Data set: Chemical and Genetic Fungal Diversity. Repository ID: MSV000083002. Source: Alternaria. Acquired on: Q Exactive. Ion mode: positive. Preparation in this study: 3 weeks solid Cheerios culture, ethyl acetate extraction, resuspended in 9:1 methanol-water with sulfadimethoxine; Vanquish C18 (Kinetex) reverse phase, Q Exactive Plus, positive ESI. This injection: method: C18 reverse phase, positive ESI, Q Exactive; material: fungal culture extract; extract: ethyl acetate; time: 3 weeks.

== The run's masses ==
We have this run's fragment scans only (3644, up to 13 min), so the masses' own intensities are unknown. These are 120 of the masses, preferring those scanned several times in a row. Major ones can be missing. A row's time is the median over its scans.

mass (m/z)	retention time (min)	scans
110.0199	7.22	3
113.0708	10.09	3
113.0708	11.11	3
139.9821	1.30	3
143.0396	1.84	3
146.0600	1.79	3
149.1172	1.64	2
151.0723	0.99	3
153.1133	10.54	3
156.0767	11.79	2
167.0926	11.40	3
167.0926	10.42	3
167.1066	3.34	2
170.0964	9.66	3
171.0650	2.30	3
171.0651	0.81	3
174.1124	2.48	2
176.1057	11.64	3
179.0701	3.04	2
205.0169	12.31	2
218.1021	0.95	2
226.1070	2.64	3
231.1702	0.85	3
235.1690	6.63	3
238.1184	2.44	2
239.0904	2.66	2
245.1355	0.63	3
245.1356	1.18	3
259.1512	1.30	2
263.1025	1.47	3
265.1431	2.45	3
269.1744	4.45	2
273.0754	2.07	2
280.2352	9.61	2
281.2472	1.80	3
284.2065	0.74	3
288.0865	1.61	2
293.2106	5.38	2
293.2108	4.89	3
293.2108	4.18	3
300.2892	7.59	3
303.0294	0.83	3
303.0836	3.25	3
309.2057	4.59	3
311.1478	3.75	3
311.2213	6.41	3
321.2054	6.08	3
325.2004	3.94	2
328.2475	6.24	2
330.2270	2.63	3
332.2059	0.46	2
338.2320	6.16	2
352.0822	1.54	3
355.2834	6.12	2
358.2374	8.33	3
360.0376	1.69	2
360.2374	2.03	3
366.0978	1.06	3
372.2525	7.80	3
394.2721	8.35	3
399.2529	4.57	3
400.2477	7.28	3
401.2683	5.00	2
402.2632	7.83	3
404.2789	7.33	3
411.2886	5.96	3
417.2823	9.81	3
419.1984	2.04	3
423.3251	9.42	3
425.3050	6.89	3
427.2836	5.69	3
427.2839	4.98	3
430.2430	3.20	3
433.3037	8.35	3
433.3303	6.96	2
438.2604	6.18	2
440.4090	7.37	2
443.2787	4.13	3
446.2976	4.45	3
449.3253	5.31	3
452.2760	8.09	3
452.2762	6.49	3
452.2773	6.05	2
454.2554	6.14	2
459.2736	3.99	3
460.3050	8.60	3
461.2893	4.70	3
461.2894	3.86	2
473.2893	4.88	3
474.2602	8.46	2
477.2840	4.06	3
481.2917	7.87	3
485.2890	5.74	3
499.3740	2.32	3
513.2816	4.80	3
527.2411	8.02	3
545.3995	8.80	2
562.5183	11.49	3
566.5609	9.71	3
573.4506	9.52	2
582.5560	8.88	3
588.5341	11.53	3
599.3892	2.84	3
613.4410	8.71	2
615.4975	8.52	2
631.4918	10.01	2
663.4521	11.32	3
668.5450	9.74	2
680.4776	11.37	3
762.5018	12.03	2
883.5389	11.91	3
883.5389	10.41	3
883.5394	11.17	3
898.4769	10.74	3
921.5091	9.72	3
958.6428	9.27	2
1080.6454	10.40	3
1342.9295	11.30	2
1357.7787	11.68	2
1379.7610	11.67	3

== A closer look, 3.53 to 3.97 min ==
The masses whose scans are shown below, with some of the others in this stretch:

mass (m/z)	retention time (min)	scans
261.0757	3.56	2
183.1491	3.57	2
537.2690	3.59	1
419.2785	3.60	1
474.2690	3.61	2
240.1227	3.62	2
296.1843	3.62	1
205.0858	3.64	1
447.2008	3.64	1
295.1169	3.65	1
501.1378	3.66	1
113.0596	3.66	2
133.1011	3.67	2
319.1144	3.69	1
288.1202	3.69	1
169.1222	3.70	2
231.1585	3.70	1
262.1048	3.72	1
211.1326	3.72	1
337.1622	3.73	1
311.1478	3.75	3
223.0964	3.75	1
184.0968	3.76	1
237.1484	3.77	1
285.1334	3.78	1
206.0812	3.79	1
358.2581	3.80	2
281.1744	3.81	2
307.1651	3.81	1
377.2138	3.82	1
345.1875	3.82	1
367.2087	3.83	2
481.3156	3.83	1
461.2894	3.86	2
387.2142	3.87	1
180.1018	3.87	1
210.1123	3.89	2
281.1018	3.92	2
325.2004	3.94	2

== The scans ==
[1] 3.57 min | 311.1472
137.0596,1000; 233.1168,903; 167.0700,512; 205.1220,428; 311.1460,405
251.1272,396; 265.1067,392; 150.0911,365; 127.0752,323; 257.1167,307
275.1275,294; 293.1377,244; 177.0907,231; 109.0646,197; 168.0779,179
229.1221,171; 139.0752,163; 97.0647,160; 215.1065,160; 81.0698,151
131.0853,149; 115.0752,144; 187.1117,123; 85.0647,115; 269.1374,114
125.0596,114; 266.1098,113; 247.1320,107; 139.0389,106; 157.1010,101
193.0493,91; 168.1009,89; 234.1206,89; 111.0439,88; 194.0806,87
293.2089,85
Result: Composition C16H23O6+; not identified further.
Fragment ions:
- 81.0698 = C6H9+
- 85.0647 = C5H9O+
- 97.0647 = C6H9O+
- 109.0646 = C7H9O+
- 111.0439 = C6H7O2+
- 115.0752 = C6H11O2+
- 125.0596 = C7H9O2+
- 127.0752 = C7H11O2+
- 131.0853 = C10H11+
- 137.0596 = C8H9O2+
- 139.0389 = C7H7O3+
- 139.0752 = C8H11O2+
- 157.1010 = C12H13+
- 167.0700 = C9H11O3+
- 168.0779 = C9H12O3+•
- 177.0907 = C11H13O2+
- 187.1117 = C13H15O+
- 193.0493 = C10H9O4+
- 205.1220 = C13H17O2+
- 215.1065 = C14H15O2+
- 229.1221 = C15H17O2+
- 233.1168 = C14H17O3+ (C2H6O3 lost)
- 247.1320 = C15H19O3+ (CH2O2 + H2O lost)
- 251.1272 = C14H19O4+ (C2H4O2 lost)
- 257.1167 = C16H17O3+ (3 H2O lost)
- 265.1067 = C14H17O5+ (C2H6O lost)
- 269.1374 = C14H21O5+ (C2H2O lost)
- 275.1275 = C16H19O4+ (2 H2O lost)
- 293.1377 = C16H21O5+ (H2O lost)
- 311.1460 = C16H23O6+ (precursor)

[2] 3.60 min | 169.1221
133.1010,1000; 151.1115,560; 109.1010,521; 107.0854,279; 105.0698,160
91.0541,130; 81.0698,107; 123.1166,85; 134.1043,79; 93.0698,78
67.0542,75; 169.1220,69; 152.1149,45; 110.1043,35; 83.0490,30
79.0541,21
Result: Composition C10H17O2+; not identified further. Likely class: Lactones.
Fragment ions:
- 67.0542 = C5H7+
- 81.0698 = C6H9+ (C4H8O2 lost)
- 91.0541 = C7H7+
- 93.0698 = C7H9+ (C3H8O2 lost)
- 105.0698 = C8H9+
- 107.0854 = C8H11+ (C2H6O2 lost)
- 109.1010 = C8H13+ (C2H4O2 lost)
- 123.1166 = C9H15+ (CH2O2 lost)
- 133.1010 = C10H13+ (2 H2O lost)
- 151.1115 = C10H15O+ (H2O lost)
- 169.1220 = C10H17O2+ (precursor)

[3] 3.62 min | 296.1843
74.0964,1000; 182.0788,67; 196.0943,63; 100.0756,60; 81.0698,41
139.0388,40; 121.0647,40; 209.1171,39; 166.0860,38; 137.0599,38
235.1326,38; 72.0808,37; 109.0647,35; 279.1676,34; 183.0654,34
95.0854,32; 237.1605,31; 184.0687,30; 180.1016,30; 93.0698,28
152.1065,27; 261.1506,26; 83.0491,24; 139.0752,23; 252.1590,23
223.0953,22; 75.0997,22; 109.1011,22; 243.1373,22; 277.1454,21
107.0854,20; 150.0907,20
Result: Composition C16H26NO4+; not identified further.
Fragment ions:
- 74.0964 = C4H12N+
- 81.0698 = C6H9+
- 100.0756 = C5H10NO+

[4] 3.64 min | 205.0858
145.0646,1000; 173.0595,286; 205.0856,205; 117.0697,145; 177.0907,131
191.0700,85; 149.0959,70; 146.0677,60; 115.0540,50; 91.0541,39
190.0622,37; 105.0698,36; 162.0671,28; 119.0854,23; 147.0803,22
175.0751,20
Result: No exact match. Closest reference: Sinapyl alcohol, COc1cc(C=CCO)cc(OC)c1O ([M+H-H2O]+ 193.0859), shifted by +12.0000 (+C). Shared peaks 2, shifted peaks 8. That gives C12H13O3+. The link is tentative.
Fragment ions:
- 91.0541 = C7H7+
- 105.0698 = C8H9+
- 115.0540 = C9H7+ (C3H6O3 lost)
- 117.0697 = C9H9+ (C3H4O3 lost)
- 119.0854 = C9H11+ (C3H2O3 lost)
- 145.0646 = C10H9O+ (C2H4O2 lost)
- 147.0803 = C10H11O+ (C2H2O2 lost)
- 173.0595 = C11H9O2+ (CH4O lost)
- 177.0907 = C11H13O2+ (CO lost)
- 205.0856 = C12H13O3+ (precursor)

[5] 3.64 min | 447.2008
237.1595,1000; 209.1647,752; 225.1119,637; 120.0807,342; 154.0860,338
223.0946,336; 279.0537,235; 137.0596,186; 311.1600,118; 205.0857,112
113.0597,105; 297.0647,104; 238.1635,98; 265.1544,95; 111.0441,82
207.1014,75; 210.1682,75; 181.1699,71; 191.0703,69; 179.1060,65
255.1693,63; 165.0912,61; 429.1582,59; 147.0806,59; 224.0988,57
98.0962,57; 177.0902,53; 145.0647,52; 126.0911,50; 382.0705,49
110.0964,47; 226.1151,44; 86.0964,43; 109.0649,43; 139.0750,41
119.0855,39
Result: Fragments with one fitting formula: 165.0912 C10H13O2+, 154.0860 C8H12NO2+, 126.0911 C7H12NO+, 120.0807 C8H10N+, 113.0597 C6H9O2+, 111.0441 C6H7O2+, 98.0962 C6H12N+. Often a marker: 120.0807 (phenylalanine immonium); isomers are possible.

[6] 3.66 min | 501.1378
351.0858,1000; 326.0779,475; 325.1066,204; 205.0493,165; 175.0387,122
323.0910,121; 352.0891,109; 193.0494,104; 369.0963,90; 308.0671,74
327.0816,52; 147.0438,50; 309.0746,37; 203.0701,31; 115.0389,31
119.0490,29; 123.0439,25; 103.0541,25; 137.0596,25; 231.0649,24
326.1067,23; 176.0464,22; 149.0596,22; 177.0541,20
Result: Composition C25H25O11+; not identified further.
Fragment ions:
- 147.0438 = C9H7O2+
- 175.0387 = C10H7O3+
- 193.0494 = C10H9O4+
- 205.0493 = C11H9O4+
- 323.0910 = C19H15O5+
- 325.1066 = C19H17O5+
- 326.0779 = C18H14O6+•
- 351.0858 = C20H15O6+
- 369.0963 = C20H17O7+

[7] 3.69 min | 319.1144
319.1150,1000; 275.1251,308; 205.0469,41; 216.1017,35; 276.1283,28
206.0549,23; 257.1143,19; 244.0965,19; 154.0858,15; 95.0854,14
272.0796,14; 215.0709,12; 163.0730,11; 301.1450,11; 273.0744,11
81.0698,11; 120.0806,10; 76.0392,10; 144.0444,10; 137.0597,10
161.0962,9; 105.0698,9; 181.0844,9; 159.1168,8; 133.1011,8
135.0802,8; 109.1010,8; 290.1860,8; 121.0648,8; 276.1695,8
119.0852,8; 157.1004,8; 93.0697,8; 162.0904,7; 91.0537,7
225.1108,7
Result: Composition C15H20NaO6+; not identified further.
Fragment ions:
- 95.0854 = C7H11+
- 205.0469 = C9H10NaO4+
- 257.1143 = C14H18NaO3+ (CH2O3 lost)
- 275.1251 = C14H20NaO4+ (CO2 lost)
- 319.1150 = C15H20NaO6+ (precursor)

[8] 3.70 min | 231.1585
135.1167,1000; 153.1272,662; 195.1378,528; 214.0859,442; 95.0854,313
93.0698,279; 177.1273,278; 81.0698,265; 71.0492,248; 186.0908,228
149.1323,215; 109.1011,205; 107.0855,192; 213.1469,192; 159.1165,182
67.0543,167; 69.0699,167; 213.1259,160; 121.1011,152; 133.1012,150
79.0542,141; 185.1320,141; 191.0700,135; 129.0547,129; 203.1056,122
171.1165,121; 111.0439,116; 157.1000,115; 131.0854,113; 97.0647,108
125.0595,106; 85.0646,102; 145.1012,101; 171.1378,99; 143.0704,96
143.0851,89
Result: Likely formula C12H22O4 ([M+H]+, ion C12H23O4+).
Fragment ions:
- 67.0543 = C5H7+
- 69.0699 = C5H9+
- 71.0492 = C4H7O+
- 79.0542 = C6H7+
- 81.0698 = C6H9+
- 85.0646 = C5H9O+
- 93.0698 = C7H9+
- 95.0854 = C7H11+
- 97.0647 = C6H9O+
- 107.0855 = C8H11+
- 109.1011 = C8H13+
- 111.0439 = C6H7O2+
- 125.0595 = C7H9O2+
- 129.0547 = C6H9O3+
- 131.0854 = C10H11+
- 133.1012 = C10H13+
- 135.1167 = C10H15+
- 143.0704 = C7H11O3+ (C5H12O lost)
- 143.0851 = C11H11+
- 145.1012 = C11H13+
- 149.1323 = C11H17+
- 153.1272 = C10H17O+ (C2H6O3 lost)
- 159.1165 = C12H15+
- 171.1378 = C10H19O2+ (C2H4O2 lost)
- 177.1273 = C12H17O+ (3 H2O lost)
- 195.1378 = C12H19O2+ (2 H2O lost)

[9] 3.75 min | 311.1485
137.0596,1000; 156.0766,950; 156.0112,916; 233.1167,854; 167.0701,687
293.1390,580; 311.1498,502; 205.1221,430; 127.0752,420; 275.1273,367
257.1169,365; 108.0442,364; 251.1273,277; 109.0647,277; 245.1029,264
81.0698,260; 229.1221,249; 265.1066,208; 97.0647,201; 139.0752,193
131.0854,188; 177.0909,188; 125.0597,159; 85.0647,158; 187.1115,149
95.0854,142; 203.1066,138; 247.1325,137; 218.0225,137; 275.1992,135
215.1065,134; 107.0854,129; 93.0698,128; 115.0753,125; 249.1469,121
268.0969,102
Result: Composition C16H23O6+; not identified further.
Fragment ions:
- 81.0698 = C6H9+
- 85.0647 = C5H9O+
- 93.0698 = C7H9+
- 95.0854 = C7H11+
- 97.0647 = C6H9O+
- 107.0854 = C8H11+
- 109.0647 = C7H9O+
- 115.0753 = C6H11O2+
- 125.0597 = C7H9O2+
- 127.0752 = C7H11O2+
- 131.0854 = C10H11+
- 137.0596 = C8H9O2+
- 139.0752 = C8H11O2+
- 167.0701 = C9H11O3+
- 177.0909 = C11H13O2+
- 187.1115 = C13H15O+
- 203.1066 = C13H15O2+
- 205.1221 = C13H17O2+
- 215.1065 = C14H15O2+
- 229.1221 = C15H17O2+
- 233.1167 = C14H17O3+ (C2H6O3 lost)
- 247.1325 = C15H19O3+ (CH2O2 + H2O lost)
- 251.1273 = C14H19O4+ (C2H4O2 lost)
- 257.1169 = C16H17O3+ (3 H2O lost)
- 265.1066 = C14H17O5+ (C2H6O lost)
- 275.1273 = C16H19O4+ (2 H2O lost)
- 293.1390 = C16H21O5+ (H2O lost)
- 311.1498 = C16H23O6+ (precursor)

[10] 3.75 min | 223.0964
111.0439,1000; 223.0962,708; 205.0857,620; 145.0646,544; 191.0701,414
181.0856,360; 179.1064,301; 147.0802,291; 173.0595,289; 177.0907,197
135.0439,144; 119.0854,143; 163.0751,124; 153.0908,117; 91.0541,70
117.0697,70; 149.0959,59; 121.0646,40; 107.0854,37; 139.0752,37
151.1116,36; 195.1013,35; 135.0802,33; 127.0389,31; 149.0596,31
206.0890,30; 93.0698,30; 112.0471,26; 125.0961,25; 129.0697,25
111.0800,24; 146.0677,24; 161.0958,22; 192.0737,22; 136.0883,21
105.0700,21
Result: Composition C12H15O4+; not identified further.
Fragment ions:
- 91.0541 = C7H7+
- 111.0439 = C6H7O2+
- 117.0697 = C9H9+
- 119.0854 = C9H11+
- 121.0646 = C8H9O+
- 135.0439 = C8H7O2+ (C4H8O2 lost)
- 145.0646 = C10H9O+ (C2H6O3 lost)
- 147.0802 = C10H11O+ (C2H4O3 lost)
- 149.0959 = C10H13O+ (C2H2O3 lost)
- 153.0908 = C9H13O2+ (C3H2O2 lost)
- 163.0751 = C10H11O2+ (C2H4O2 lost)
- 173.0595 = C11H9O2+
- 177.0907 = C11H13O2+ (CH2O2 lost)
- 179.1064 = C11H15O2+ (CO2 lost)
- 181.0856 = C10H13O3+ (C2H2O lost)
- 191.0701 = C11H11O3+ (CH4O lost)
- 205.0857 = C12H13O3+ (H2O lost)
- 223.0962 = C12H15O4+ (precursor)

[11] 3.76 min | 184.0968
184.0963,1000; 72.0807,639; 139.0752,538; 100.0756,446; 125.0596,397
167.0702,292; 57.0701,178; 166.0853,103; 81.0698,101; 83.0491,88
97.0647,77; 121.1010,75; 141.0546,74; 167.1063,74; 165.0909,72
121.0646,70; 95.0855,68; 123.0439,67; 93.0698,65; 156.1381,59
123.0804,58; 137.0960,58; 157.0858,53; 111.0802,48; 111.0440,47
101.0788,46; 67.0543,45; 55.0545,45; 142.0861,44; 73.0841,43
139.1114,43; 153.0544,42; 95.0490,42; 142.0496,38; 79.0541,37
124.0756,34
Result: Likely formula C9H13NO3 ([M+H]+, ion C9H14NO3+).
Candidates for C9H13NO3 [M+H]+, with the chance of each:
- 3-Aipta, CC(=O)C1=C(O)C(C(C)C)NC1=O, p=0.25
- 5-ethyl-3-(1-hydroxyethylidene)piperidine-2,4-dione, CCC1CNC(=O)C(=C(C)O)C1=O, p=0.09
- something else, p=0.66
Fragment ions:
- 55.0545 = C4H7+
- 57.0701 = C4H9+
- 67.0543 = C5H7+
- 72.0807 = C4H10N+
- 79.0541 = C6H7+
- 81.0698 = C6H9+
- 83.0491 = C5H7O+
- 93.0698 = C7H9+ (C2H5NO3 lost)
- 95.0490 = C6H7O+ (C3H7NO2 lost)
- 95.0855 = C7H11+ (C2H3NO3 lost)
- 97.0647 = C6H9O+ (C3H5NO2 lost)
- 100.0756 = C5H10NO+ (C4H4O2 lost)
- 111.0440 = C6H7O2+ (C3H7NO lost)
- 111.0802 = C7H11O+ (C2H3NO2 lost)
- 121.0646 = C8H9O+ (CH5NO2 lost)
- 123.0439 = C7H7O2+ (C2H7NO lost)
- 123.0804 = C8H11O+ (CH3NO2 lost)
- 124.0756 = C7H10NO+ (C2H4O2 lost)
- 125.0596 = C7H9O2+ (C2H5NO lost)
- 139.0752 = C8H11O2+ (CH3NO lost)
- 141.0546 = C7H9O3+ (C2H5N lost)
- 142.0496 = C6H8NO3+ (C3H6 lost)
- 142.0861 = C7H12NO2+ (C2H2O lost)
- 153.0544 = C8H9O3+ (CH5N lost)
- 157.0858 = C8H13O3+ (HCN lost)
- 166.0853 = C9H12NO2+ (H2O lost)
- 167.0702 = C9H11O3+ (NH3 lost)
- 184.0963 = C9H14NO3+ (precursor)

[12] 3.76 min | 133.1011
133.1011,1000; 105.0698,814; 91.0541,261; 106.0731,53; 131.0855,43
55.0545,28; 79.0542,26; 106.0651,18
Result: Composition C10H13+; not identified further.
Fragment ions:
- 91.0541 = C7H7+ (C3H6 lost)
- 105.0698 = C8H9+ (C2H4 lost)
- 133.1011 = C10H13+ (precursor)

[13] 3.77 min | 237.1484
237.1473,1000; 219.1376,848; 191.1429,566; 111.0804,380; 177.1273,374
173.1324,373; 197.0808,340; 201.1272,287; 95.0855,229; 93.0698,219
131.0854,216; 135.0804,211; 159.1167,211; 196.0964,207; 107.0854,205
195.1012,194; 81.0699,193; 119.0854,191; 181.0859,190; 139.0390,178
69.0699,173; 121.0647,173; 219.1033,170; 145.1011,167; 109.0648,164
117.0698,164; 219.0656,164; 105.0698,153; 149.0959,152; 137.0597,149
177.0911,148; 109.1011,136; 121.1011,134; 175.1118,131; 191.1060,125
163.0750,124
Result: Likely formula C14H20O3 ([M+H]+, ion C14H21O3+).
Fragment ions:
- 69.0699 = C5H9+
- 81.0699 = C6H9+
- 93.0698 = C7H9+
- 95.0855 = C7H11+
- 105.0698 = C8H9+
- 107.0854 = C8H11+
- 109.0648 = C7H9O+
- 109.1011 = C8H13+
- 111.0804 = C7H11O+
- 117.0698 = C9H9+
- 119.0854 = C9H11+
- 121.0647 = C8H9O+
- 131.0854 = C10H11+
- 135.0804 = C9H11O+
- 137.0597 = C8H9O2+
- 139.0390 = C7H7O3+ (C7H14 lost)
- 145.1011 = C11H13+ (C3H8O3 lost)
- 149.0959 = C10H13O+ (C4H8O2 lost)
- 159.1167 = C12H15+ (C2H6O3 lost)
- 163.0750 = C10H11O2+ (C4H10O lost)
- 173.1324 = C13H17+ (CH2O2 + H2O lost)
- 175.1118 = C12H15O+ (C2H6O2 lost)
- 177.0911 = C11H13O2+ (C3H8O lost)
- 177.1273 = C12H17O+ (C2H4O2 lost)
- 181.0859 = C10H13O3+ (C4H8 lost)
- 191.1060 = C12H15O2+ (C2H6O lost)
- 191.1429 = C13H19O+ (CH2O2 lost)
- 195.1012 = C11H15O3+ (C3H6 lost)
- 201.1272 = C14H17O+ (2 H2O lost)
- 219.1376 = C14H19O2+ (H2O lost)
- 237.1473 = C14H21O3+ (precursor)

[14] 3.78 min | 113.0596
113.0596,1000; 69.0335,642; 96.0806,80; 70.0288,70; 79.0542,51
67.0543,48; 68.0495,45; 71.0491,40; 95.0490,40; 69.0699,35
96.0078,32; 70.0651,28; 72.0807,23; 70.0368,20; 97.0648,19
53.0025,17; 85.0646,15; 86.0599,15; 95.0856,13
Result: Composition C6H9O2+; not identified further.
Candidates for C6H10O3 [M+H-H2O]+, with the chance of each:
- (Hydroxyethyl)methacrylate, C=C(C)C(=O)OCCO, p=0.39
- something else, p=0.61
Fragment ions:
- 67.0543 = C5H7+ (CH2O2 lost)
- 69.0335 = C4H5O+ (C2H4O lost)
- 69.0699 = C5H9+ (CO2 lost)
- 71.0491 = C4H7O+ (C2H2O lost)
- 95.0490 = C6H7O+ (H2O lost)
- 113.0596 = C6H9O2+ (precursor)

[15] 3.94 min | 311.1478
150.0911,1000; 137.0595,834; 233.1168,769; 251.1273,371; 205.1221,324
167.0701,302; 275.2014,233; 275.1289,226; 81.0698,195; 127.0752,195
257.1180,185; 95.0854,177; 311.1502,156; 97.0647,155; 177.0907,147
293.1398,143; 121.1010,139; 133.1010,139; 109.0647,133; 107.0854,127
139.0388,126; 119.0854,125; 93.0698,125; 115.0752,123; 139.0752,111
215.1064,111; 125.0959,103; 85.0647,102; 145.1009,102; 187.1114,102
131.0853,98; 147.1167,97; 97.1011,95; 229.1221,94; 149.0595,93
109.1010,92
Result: Composition C16H23O6+; not identified further.
Fragment ions:
- 81.0698 = C6H9+
- 85.0647 = C5H9O+
- 93.0698 = C7H9+
- 95.0854 = C7H11+
- 97.0647 = C6H9O+
- 97.1011 = C7H13+
- 107.0854 = C8H11+
- 109.0647 = C7H9O+
- 109.1010 = C8H13+
- 115.0752 = C6H11O2+
- 119.0854 = C9H11+
- 125.0959 = C8H13O+
- 127.0752 = C7H11O2+
- 131.0853 = C10H11+
- 133.1010 = C10H13+
- 137.0595 = C8H9O2+
- 139.0388 = C7H7O3+
- 139.0752 = C8H11O2+
- 145.1009 = C11H13+
- 147.1167 = C11H15+
- 149.0595 = C9H9O2+
- 167.0701 = C9H11O3+
- 177.0907 = C11H13O2+
- 187.1114 = C13H15O+
- 205.1221 = C13H17O2+
- 215.1064 = C14H15O2+
- 229.1221 = C15H17O2+
- 233.1168 = C14H17O3+ (C2H6O3 lost)
- 251.1273 = C14H19O4+ (C2H4O2 lost)
- 311.1502 = C16H23O6+ (precursor)

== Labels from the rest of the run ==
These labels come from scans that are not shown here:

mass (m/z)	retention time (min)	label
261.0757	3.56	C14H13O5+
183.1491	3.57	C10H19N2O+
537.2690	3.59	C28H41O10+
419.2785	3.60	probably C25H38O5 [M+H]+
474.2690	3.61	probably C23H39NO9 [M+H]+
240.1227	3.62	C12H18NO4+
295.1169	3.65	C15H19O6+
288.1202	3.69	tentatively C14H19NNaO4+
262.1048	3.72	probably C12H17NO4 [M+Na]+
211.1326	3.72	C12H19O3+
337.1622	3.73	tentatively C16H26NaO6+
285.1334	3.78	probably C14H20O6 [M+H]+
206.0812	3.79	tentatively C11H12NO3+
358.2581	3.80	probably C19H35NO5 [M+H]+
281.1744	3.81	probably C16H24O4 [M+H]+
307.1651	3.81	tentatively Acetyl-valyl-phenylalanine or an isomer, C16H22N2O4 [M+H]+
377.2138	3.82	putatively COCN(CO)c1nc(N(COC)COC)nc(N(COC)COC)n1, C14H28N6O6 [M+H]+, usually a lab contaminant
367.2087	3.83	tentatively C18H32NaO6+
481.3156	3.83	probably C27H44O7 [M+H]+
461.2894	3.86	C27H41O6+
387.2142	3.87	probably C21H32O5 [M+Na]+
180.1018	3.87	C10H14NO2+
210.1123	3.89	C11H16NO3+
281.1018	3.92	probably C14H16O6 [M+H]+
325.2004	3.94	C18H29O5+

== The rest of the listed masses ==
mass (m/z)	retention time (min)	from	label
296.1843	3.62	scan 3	C16H26NO4+
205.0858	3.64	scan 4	C12H13O3+
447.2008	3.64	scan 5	unlabelled
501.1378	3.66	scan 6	C25H25O11+
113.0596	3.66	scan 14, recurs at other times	C6H9O2+ (perhaps background, or a peak's tail)
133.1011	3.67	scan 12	C10H13+
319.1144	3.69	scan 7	C15H20NaO6+
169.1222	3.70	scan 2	C10H17O2+
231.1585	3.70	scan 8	probably C12H22O4 [M+H]+
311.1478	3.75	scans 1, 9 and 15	C16H23O6+
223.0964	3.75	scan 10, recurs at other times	C12H15O4+ (perhaps background, or a peak's tail)
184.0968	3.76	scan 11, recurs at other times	probably C9H13NO3 [M+H]+ (perhaps background, or a peak's tail)
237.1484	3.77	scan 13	probably C14H20O3 [M+H]+
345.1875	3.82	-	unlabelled